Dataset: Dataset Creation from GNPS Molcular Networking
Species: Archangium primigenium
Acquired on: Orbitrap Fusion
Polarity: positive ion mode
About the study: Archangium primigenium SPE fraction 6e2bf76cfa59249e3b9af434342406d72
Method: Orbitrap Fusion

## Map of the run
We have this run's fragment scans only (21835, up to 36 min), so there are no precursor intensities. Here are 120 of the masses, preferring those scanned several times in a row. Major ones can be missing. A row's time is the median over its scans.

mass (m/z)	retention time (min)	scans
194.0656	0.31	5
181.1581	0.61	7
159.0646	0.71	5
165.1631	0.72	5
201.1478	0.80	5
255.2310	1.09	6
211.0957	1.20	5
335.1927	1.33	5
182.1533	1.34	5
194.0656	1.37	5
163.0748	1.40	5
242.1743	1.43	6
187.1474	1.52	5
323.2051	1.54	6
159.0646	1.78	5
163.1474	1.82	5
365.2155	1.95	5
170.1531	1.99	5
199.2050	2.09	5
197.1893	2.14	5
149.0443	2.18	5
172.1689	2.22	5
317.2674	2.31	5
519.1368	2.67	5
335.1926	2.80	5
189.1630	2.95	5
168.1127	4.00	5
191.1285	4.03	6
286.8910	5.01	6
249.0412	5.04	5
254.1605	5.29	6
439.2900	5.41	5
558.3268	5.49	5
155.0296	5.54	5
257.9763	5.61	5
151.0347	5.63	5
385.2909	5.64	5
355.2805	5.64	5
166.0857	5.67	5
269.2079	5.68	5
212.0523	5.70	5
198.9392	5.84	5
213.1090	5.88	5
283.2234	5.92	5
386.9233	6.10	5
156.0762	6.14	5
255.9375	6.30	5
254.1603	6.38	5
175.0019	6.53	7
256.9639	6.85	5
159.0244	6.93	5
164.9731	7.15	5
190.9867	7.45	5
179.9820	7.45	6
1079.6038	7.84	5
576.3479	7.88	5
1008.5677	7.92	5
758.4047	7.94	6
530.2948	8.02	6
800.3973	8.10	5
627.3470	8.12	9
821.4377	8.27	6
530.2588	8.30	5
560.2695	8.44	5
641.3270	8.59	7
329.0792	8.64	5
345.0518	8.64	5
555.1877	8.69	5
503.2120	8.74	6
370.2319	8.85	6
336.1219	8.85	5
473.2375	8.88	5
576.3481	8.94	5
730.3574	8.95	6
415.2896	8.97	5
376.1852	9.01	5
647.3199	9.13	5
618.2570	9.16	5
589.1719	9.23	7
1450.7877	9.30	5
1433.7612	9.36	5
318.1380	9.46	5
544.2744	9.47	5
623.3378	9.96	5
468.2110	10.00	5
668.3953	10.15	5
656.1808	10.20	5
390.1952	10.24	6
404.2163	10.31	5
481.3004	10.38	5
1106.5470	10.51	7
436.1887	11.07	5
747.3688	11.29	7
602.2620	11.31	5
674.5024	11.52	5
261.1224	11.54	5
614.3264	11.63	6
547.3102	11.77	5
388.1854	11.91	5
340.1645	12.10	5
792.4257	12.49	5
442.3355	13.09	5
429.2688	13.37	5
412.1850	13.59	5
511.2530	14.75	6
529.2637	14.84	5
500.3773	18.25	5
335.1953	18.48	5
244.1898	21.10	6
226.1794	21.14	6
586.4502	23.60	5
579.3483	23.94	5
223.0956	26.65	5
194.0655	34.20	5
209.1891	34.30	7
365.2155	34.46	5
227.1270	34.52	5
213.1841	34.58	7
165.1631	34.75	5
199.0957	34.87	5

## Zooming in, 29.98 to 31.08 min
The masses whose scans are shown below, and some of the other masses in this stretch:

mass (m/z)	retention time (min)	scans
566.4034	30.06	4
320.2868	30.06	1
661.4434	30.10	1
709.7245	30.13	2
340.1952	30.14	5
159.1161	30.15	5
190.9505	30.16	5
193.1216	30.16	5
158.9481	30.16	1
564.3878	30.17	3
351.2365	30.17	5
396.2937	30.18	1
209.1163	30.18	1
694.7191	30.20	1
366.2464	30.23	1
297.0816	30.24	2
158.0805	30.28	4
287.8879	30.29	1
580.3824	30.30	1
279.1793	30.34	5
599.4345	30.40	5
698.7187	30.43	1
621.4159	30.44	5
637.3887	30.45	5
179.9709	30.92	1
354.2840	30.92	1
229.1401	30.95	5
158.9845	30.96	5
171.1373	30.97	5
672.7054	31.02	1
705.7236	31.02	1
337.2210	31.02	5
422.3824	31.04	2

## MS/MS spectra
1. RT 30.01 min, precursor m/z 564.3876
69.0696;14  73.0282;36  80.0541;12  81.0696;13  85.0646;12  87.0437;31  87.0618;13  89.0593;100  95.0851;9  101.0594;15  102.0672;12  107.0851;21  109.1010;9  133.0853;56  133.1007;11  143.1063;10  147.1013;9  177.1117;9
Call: Candidate ion formulas, none certain: C32H54NO7+ 0.79. Assuming C32H54NO7+: assigned product ions: 147.1013 C7H15O3+, 143.1063 C8H15O2+, 133.1007 C10H13+, 109.1010 C8H13+, 107.0851 C8H11+, 101.0594 C5H9O2+, 95.0851 C7H11+, 87.0437 C4H7O2+, 85.0646 C5H9O+, 81.0696 C6H9+, 73.0282 C3H5O2+, 69.0696 C5H9+. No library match.

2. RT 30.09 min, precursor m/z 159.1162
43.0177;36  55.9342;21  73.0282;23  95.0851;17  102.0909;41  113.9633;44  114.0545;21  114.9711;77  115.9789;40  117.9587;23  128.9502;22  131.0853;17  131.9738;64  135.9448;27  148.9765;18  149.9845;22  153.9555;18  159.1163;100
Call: Ion formula probably C12H15+. Another ion of the same compound would help confirm this. Much of the strong signal is not assigned to this ion.

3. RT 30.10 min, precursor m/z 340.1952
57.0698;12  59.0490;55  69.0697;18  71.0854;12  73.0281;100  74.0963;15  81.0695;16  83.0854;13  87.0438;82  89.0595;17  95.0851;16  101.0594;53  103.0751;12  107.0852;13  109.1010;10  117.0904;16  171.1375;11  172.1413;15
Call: C14H30NO8+; most likely C14H26O8 as [M+NH4]+. No structure assigned.
Fragment ions:
  57.0698 C4H9+
  59.0490 C3H7O+
  69.0697 C5H9+
  71.0854 C5H11+
  73.0281 C3H5O2+
  81.0695 C6H9+
  83.0854 C6H11+
  87.0438 C4H7O2+
  89.0595 C4H9O2+
  95.0851 C7H11+
  101.0594 C5H9O2+
  103.0751 C5H11O2+
  107.0852 C8H11+
  109.1010 C8H13+
  117.0904 C6H13O2+
  171.1375 C10H19O2+ (loss of C4H11NO6)

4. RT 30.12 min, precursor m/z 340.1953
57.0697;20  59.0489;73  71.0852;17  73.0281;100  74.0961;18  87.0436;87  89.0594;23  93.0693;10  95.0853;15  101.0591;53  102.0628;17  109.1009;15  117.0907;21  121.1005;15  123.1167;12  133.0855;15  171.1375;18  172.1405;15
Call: C14H30NO8+; most likely C14H26O8 as [M+NH4]+. No structure assigned.
Fragment ions:
  57.0697 C4H9+
  59.0489 C3H7O+
  71.0852 C5H11+
  73.0281 C3H5O2+
  87.0436 C4H7O2+
  89.0594 C4H9O2+
  93.0693 C7H9+
  95.0853 C7H11+
  101.0591 C5H9O2+
  109.1009 C8H13+
  117.0907 C6H13O2+
  121.1005 C9H13+
  123.1167 C9H15+
  133.0855 C6H13O3+
  171.1375 C10H19O2+ (loss of C4H11NO6)

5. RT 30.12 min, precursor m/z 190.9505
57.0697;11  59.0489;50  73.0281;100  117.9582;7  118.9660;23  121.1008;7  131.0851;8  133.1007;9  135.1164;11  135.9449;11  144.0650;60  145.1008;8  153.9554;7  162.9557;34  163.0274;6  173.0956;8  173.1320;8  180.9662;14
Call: Precursor loses CO to 162.9557. No confident formula. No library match.

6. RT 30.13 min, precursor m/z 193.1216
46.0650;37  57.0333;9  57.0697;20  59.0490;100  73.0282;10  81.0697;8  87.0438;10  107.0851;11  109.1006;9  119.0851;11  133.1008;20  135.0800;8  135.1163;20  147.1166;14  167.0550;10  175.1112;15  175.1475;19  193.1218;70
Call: C12H17O2+; most likely C12H16O2 as [M+H]+. No structure assigned.
Fragment ions:
  57.0333 C3H5O+ (loss of C9H12O)
  57.0697 C4H9+ (loss of C8H8O2)
  59.0490 C3H7O+ (loss of C9H10O)
  73.0282 C3H5O2+ (loss of C9H12)
  81.0697 C6H9+ (loss of C6H8O2)
  87.0438 C4H7O2+ (loss of C8H10)
  107.0851 C8H11+ (loss of C4H6O2)
  109.1006 C8H13+ (loss of C4H4O2)
  119.0851 C9H11+ (loss of C3H6O2)
  133.1008 C10H13+ (loss of C2H4O2)
  135.0800 C9H11O+ (loss of C3H6O)
  135.1163 C10H15+ (loss of C2H2O2)
  147.1166 C11H15+ (loss of CH2O2)
  175.1112 C12H15O+ (loss of H2O)
  193.1218 C12H17O2+ precursor

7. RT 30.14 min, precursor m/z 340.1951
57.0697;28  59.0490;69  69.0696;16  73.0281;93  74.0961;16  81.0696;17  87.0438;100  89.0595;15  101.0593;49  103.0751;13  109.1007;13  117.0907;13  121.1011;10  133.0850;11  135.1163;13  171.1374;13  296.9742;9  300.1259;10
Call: C14H30NO8+; most likely C14H26O8 as [M+NH4]+. No structure assigned.
Fragment ions:
  57.0697 C4H9+
  59.0490 C3H7O+
  69.0696 C5H9+
  73.0281 C3H5O2+
  81.0696 C6H9+
  87.0438 C4H7O2+
  89.0595 C4H9O2+
  101.0593 C5H9O2+
  103.0751 C5H11O2+
  109.1007 C8H13+
  117.0907 C6H13O2+
  121.1011 C9H13+
  133.0850 C6H13O3+
  135.1163 C10H15+
  171.1374 C10H19O2+ (loss of C4H11NO6)

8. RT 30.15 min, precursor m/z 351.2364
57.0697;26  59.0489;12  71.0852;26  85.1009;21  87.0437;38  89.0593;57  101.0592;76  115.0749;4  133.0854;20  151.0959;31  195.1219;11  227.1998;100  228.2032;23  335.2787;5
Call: C17H35O7+; most likely C17H34O7 as [M+H]+. No structure assigned.
Fragment ions:
  57.0697 C4H9+
  59.0489 C3H7O+
  71.0852 C5H11+
  85.1009 C6H13+
  87.0437 C4H7O2+
  89.0593 C4H9O2+
  101.0592 C5H9O2+
  115.0749 C6H11O2+
  133.0854 C6H13O3+
  151.0959 C6H15O4+
  195.1219 C8H19O5+ (loss of C9H16O2)
  227.1998 C14H27O2+ (loss of C3H8O5)

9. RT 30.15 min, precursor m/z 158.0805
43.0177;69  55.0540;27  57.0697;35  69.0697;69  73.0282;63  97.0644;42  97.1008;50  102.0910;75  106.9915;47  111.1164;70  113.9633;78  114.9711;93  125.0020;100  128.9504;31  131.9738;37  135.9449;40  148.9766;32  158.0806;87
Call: Ion formula probably C7H12NO3+. This spectrum alone may not be enough to confirm it.

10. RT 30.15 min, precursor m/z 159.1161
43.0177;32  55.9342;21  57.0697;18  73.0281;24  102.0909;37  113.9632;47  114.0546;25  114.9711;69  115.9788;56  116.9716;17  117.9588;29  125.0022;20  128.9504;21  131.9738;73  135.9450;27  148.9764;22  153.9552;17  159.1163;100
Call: Ion formula probably C12H15+. Another ion of the same compound would help confirm this.

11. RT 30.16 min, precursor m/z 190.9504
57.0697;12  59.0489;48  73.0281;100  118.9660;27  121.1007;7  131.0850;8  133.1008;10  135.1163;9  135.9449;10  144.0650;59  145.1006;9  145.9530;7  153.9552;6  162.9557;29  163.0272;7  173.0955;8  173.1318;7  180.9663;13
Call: Precursor loses CO to 162.9557. No confident formula. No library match.

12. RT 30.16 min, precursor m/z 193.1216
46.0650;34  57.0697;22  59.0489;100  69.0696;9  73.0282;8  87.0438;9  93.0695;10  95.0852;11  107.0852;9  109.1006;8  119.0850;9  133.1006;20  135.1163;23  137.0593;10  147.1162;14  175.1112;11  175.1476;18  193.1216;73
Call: C12H17O2+; most likely C12H16O2 as [M+H]+. No structure assigned.
Fragment ions:
  57.0697 C4H9+ (loss of C8H8O2)
  59.0489 C3H7O+ (loss of C9H10O)
  69.0696 C5H9+ (loss of C7H8O2)
  73.0282 C3H5O2+ (loss of C9H12)
  87.0438 C4H7O2+ (loss of C8H10)
  93.0695 C7H9+ (loss of C5H8O2)
  95.0852 C7H11+ (loss of C5H6O2)
  107.0852 C8H11+ (loss of C4H6O2)
  109.1006 C8H13+ (loss of C4H4O2)
  119.0850 C9H11+ (loss of C3H6O2)
  133.1006 C10H13+ (loss of C2H4O2)
  135.1163 C10H15+ (loss of C2H2O2)
  137.0593 C8H9O2+ (loss of C4H8)
  147.1162 C11H15+ (loss of CH2O2)
  175.1112 C12H15O+ (loss of H2O)
  193.1216 C12H17O2+ precursor

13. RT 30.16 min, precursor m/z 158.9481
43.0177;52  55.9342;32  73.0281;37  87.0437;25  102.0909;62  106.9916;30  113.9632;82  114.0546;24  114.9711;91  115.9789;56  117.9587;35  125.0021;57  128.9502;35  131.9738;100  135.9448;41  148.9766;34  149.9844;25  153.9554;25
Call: Probably not a sample metabolite as such: iron adduct ion, FeC2H3N2O3+.

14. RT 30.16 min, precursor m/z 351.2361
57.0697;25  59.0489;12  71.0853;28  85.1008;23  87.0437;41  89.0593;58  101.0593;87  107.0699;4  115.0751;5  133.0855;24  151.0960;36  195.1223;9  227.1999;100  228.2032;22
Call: C17H35O7+; most likely C17H34O7 as [M+H]+. No structure assigned.
Fragment ions:
  57.0697 C4H9+
  59.0489 C3H7O+
  71.0853 C5H11+
  85.1008 C6H13+
  87.0437 C4H7O2+
  89.0593 C4H9O2+
  101.0593 C5H9O2+
  107.0699 C4H11O3+
  115.0751 C6H11O2+
  133.0855 C6H13O3+
  151.0960 C6H15O4+
  195.1223 C8H19O5+ (loss of C9H16O2)
  227.1999 C14H27O2+ (loss of C3H8O5)

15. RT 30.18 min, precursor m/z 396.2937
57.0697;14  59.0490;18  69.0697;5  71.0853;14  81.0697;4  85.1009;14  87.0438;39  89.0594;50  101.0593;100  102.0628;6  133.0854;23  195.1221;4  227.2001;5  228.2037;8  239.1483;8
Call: C19H42NO7+; most likely C19H38O7 as [M+NH4]+. No structure assigned.
Fragment ions:
  57.0697 C4H9+
  59.0490 C3H7O+
  69.0697 C5H9+
  71.0853 C5H11+
  81.0697 C6H9+
  85.1009 C6H13+
  87.0438 C4H7O2+
  89.0594 C4H9O2+
  101.0593 C5H9O2+
  133.0854 C6H13O3+
  195.1221 C8H19O5+
  239.1483 C10H23O6+ (loss of C9H19NO)

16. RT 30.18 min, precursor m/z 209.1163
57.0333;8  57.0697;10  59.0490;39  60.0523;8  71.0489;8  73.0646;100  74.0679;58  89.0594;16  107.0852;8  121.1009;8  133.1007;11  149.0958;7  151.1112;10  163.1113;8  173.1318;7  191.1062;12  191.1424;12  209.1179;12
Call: C12H17O3+; most likely C12H16O3 as [M+H]+. No structure assigned.
Fragment ions:
  57.0333 C3H5O+ (loss of C9H12O2)
  57.0697 C4H9+ (loss of C8H8O3)
  59.0490 C3H7O+ (loss of C9H10O2)
  71.0489 C4H7O+ (loss of C8H10O2)
  73.0646 C4H9O+ (loss of C8H8O2)
  107.0852 C8H11+ (loss of C4H6O3)
  121.1009 C9H13+ (loss of C3H4O3)
  133.1007 C10H13+ (loss of C2H4O3)
  149.0958 C10H13O+ (loss of C2H4O2)
  151.1112 C10H15O+ (loss of C2H2O2)
  163.1113 C11H15O+ (loss of CH2O2)
  191.1062 C12H15O2+ (loss of H2O)
  209.1179 C12H17O3+ precursor

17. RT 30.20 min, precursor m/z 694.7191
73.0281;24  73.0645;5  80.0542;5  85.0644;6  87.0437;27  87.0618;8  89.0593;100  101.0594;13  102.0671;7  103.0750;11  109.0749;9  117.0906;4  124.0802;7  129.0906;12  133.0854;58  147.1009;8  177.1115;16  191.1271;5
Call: By mass alone: 147.1009 C7H15O3+, 133.0854 C6H13O3+, 129.0906 C7H13O2+, 103.0750 C5H11O2+, 101.0594 C5H9O2+, 89.0593 C4H9O2+, 87.0437 C4H7O2+, 85.0644 C5H9O+, 73.0281 C3H5O2+. No confident formula. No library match.

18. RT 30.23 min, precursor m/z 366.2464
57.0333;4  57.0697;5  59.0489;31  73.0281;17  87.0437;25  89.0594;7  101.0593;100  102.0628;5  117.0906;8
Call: C17H36NO7+; most likely C17H32O7 as [M+NH4]+. No structure assigned.
Fragment ions:
  57.0333 C3H5O+
  57.0697 C4H9+
  59.0489 C3H7O+
  73.0281 C3H5O2+
  87.0437 C4H7O2+
  89.0594 C4H9O2+
  101.0593 C5H9O2+
  117.0906 C6H13O2+

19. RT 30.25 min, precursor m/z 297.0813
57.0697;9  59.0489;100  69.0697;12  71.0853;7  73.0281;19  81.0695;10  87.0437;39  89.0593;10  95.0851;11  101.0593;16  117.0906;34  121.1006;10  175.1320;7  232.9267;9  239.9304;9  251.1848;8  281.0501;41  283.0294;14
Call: By mass alone: 101.0593 C5H9O2+, 95.0851 C7H11+, 89.0593 C4H9O2+, 87.0437 C4H7O2+, 81.0695 C6H9+, 73.0281 C3H5O2+, 71.0853 C5H11+, 69.0697 C5H9+, 59.0489 C3H7O+, 57.0697 C4H9+. No confident formula. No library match.

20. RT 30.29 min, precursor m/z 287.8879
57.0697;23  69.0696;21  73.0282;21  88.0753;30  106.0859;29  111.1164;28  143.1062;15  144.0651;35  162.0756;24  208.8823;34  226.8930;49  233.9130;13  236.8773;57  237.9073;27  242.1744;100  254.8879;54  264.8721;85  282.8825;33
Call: By mass alone: 73.0282 C3H5O2+, 69.0696 C5H9+, 57.0697 C4H9+. No confident formula. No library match.

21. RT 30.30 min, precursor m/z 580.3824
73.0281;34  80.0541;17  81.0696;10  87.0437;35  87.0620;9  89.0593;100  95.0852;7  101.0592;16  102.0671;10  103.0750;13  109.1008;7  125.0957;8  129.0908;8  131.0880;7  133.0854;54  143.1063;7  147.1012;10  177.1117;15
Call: Candidate ion formulas, none certain: C32H54NO8+ 0.71. Top candidate: [M+NH4]+ of C32H50O8. Assuming C32H54NO8+: fragments: 147.1012 C7H15O3+, 143.1063 C8H15O2+, 129.0908 C7H13O2+, 125.0957 C8H13O+, 109.1008 C8H13+, 103.0750 C5H11O2+, 101.0592 C5H9O2+, 95.0852 C7H11+, 87.0437 C4H7O2+, 81.0696 C6H9+, 73.0281 C3H5O2+. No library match.

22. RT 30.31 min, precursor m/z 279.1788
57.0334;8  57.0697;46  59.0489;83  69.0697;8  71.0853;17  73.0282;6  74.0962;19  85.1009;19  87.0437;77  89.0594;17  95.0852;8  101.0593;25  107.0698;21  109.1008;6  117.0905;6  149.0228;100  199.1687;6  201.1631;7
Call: Ion formula C13H27O6+; adduct and structure open.
Fragment ions:
  57.0334 C3H5O+
  57.0697 C4H9+
  59.0489 C3H7O+
  69.0697 C5H9+
  71.0853 C5H11+
  73.0282 C3H5O2+
  85.1009 C6H13+ (loss of C7H14O6)
  87.0437 C4H7O2+ (loss of C9H20O4)
  89.0594 C4H9O2+ (loss of C9H18O4)
  95.0852 C7H11+
  101.0593 C5H9O2+ (loss of C8H18O4)
  107.0698 C4H11O3+ (loss of C9H16O3)
  109.1008 C8H13+
  117.0905 C6H13O2+ (loss of C7H14O4)
  199.1687 C12H23O2+ (loss of CH4O4)

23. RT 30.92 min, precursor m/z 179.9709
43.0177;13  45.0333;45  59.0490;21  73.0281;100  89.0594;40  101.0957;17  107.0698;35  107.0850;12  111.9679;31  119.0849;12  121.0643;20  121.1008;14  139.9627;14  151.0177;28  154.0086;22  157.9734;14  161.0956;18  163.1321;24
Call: By mass alone: 43.0177 C2H3O+. No confident formula. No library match.

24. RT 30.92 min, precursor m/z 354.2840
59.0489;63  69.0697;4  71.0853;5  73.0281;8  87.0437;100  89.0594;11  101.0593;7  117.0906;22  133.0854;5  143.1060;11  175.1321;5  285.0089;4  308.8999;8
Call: C17H40NO6+; most likely C17H36O6 as [M+NH4]+. No structure assigned. Likely class: Organooxygen compounds.
Possible structures for C17H36O6 [M+NH4]+ (probability):
  CCOCC(C)OCC(C)OCC(C)OCC(C)OCC(C)O (10%)
  CCOC(C)COC(C)COC(C)COC(C)COC(C)CO (4%)
  other (86%)
Fragment ions:
  59.0489 C3H7O+
  69.0697 C5H9+
  71.0853 C5H11+
  73.0281 C3H5O2+
  87.0437 C4H7O2+
  89.0594 C4H9O2+
  101.0593 C5H9O2+
  117.0906 C6H13O2+
  133.0854 C6H13O3+
  143.1060 C8H15O2+
  175.1321 C9H19O3+

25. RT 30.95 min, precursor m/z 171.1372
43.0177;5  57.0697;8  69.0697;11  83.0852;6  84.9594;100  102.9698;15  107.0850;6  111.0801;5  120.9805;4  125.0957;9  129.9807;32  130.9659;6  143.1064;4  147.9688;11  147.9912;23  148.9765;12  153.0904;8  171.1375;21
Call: C10H19O2+; most likely C10H18O2 as [M+H]+. No structure assigned. Much of the strong signal is not assigned to this ion.

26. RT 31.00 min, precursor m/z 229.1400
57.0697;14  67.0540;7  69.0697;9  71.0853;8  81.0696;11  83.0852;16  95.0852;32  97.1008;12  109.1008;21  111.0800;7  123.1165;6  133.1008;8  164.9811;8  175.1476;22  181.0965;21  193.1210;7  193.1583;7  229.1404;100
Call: Ion formula probably C10H22NaO4+. This spectrum alone may not be enough to confirm it.
Fragment ions:
  57.0697 C4H9+ (loss of C6H13NaO4)
  67.0540 C5H7+
  69.0697 C5H9+
  71.0853 C5H11+ (loss of C5H11NaO4)
  81.0696 C6H9+
  83.0852 C6H11+
  95.0852 C7H11+
  97.1008 C7H13+
  109.1008 C8H13+
  111.0800 C7H11O+
  123.1165 C9H15+
  133.1008 C10H13+
  229.1404 C10H22NaO4+ precursor

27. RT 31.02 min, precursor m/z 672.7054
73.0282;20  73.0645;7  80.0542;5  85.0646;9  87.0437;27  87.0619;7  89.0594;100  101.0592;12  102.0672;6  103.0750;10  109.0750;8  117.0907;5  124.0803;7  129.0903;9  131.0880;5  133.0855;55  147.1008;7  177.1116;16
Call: By mass alone: 147.1008 C7H15O3+, 133.0855 C6H13O3+, 129.0903 C7H13O2+, 103.0750 C5H11O2+, 101.0592 C5H9O2+, 89.0594 C4H9O2+, 87.0437 C4H7O2+, 85.0646 C5H9O+, 73.0645 C4H9O+, 73.0282 C3H5O2+. No confident formula. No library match.

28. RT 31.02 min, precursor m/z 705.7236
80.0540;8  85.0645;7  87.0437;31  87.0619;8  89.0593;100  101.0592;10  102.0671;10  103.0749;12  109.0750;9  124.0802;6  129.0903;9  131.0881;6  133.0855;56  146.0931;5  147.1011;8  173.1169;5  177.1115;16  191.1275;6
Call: By mass alone: 173.1169 C9H17O3+, 147.1011 C7H15O3+, 133.0855 C6H13O3+, 129.0903 C7H13O2+, 103.0749 C5H11O2+, 101.0592 C5H9O2+, 89.0593 C4H9O2+, 87.0437 C4H7O2+, 85.0645 C5H9O+. No confident formula. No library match.

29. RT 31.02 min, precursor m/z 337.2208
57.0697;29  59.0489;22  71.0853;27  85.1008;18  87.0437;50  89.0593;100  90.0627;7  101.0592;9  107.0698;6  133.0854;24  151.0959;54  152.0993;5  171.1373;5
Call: C16H33O7+; most likely C16H32O7 as [M+H]+. No structure assigned.
Fragment ions:
  57.0697 C4H9+
  59.0489 C3H7O+
  71.0853 C5H11+
  85.1008 C6H13+
  87.0437 C4H7O2+
  89.0593 C4H9O2+
  101.0592 C5H9O2+
  107.0698 C4H11O3+
  133.0854 C6H13O3+
  151.0959 C6H15O4+ (loss of C10H18O3)
  171.1373 C10H19O2+ (loss of C6H14O5)

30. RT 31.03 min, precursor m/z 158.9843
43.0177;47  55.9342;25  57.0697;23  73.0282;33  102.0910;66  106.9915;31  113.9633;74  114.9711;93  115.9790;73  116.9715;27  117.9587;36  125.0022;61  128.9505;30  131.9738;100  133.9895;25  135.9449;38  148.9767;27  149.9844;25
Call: Probably not a sample metabolite as such: iron adduct ion, FeC3H7N2O2+.

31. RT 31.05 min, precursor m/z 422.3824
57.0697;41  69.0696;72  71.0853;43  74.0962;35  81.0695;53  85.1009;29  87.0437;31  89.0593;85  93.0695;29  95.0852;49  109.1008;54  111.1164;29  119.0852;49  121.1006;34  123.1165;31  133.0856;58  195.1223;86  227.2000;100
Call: Ion formula probably C23H52NO5+. This spectrum alone may not be enough to confirm it.
Fragment ions:
  57.0697 C4H9+
  69.0696 C5H9+
  71.0853 C5H11+
  81.0695 C6H9+
  85.1009 C6H13+
  87.0437 C4H7O2+
  93.0695 C7H9+
  95.0852 C7H11+
  109.1008 C8H13+
  111.1164 C8H15+
  119.0852 C9H11+
  121.1006 C9H13+
  123.1165 C9H15+
  195.1223 C8H19O5+
  227.2000 C14H27O2+

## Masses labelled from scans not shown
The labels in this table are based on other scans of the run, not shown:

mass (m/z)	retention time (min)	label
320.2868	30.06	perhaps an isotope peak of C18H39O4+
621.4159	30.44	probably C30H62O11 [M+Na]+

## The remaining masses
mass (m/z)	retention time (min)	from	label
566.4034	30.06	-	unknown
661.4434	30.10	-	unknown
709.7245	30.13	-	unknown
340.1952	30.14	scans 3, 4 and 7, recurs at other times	probably C14H26O8 [M+NH4]+ (perhaps background, or a peak's tail)
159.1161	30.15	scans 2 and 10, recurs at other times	tentatively C12H15+ (the spectrum may be mixed) (perhaps background, or a peak's tail)
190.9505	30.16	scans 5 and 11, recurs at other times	unknown (perhaps background, or a peak's tail)
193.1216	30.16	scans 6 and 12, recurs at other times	probably C12H16O2 [M+H]+ (perhaps background, or a peak's tail)
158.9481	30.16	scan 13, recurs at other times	probably an iron adduct ion (perhaps background, or a peak's tail)
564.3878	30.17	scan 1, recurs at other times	unknown (perhaps background, or a peak's tail)
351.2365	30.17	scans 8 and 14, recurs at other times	probably C17H34O7 [M+H]+ (perhaps background, or a peak's tail)
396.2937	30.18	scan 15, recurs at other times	probably C19H38O7 [M+NH4]+ (perhaps background, or a peak's tail)
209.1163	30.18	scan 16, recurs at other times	probably C12H16O3 [M+H]+ (perhaps background, or a peak's tail)
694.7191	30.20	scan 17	unknown
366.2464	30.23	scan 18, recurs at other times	probably C17H32O7 [M+NH4]+ (perhaps background, or a peak's tail)
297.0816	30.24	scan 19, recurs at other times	unknown (perhaps background, or a peak's tail)
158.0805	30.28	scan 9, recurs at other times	tentatively C7H12NO3+ (perhaps background, or a peak's tail)
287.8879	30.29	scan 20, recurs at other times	unknown (perhaps background, or a peak's tail)
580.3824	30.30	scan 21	unknown
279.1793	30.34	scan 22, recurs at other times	C13H27O6+ (perhaps background, or a peak's tail)
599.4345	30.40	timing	probably [M+H]+ of the molecule that gives 621.4159 (C30H62O11)
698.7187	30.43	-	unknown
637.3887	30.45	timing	probably [M+K]+ of the molecule that gives 621.4159 (C30H62O11)
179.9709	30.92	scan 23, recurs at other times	unknown (perhaps background, or a peak's tail)
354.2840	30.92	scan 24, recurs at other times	probably C17H36O6 [M+NH4]+ (perhaps background, or a peak's tail)
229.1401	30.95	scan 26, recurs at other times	tentatively C10H22NaO4+ (perhaps background, or a peak's tail)
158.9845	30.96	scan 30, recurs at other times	probably an iron adduct ion (perhaps background, or a peak's tail)
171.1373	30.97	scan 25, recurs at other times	probably C10H18O2 [M+H]+ (the spectrum may be mixed) (perhaps background, or a peak's tail)
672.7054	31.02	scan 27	unknown
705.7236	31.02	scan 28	unknown
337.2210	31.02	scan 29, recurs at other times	probably C16H32O7 [M+H]+ (perhaps background, or a peak's tail)
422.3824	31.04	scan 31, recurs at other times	tentatively C23H52NO5+ (perhaps background, or a peak's tail)

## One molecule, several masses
- At 30.44 min, 3 masses probably come from one molecule, C30H62O11: 621.4159 [M+Na]+, 599.4345 [M+H]+ and 637.3887 [M+K]+.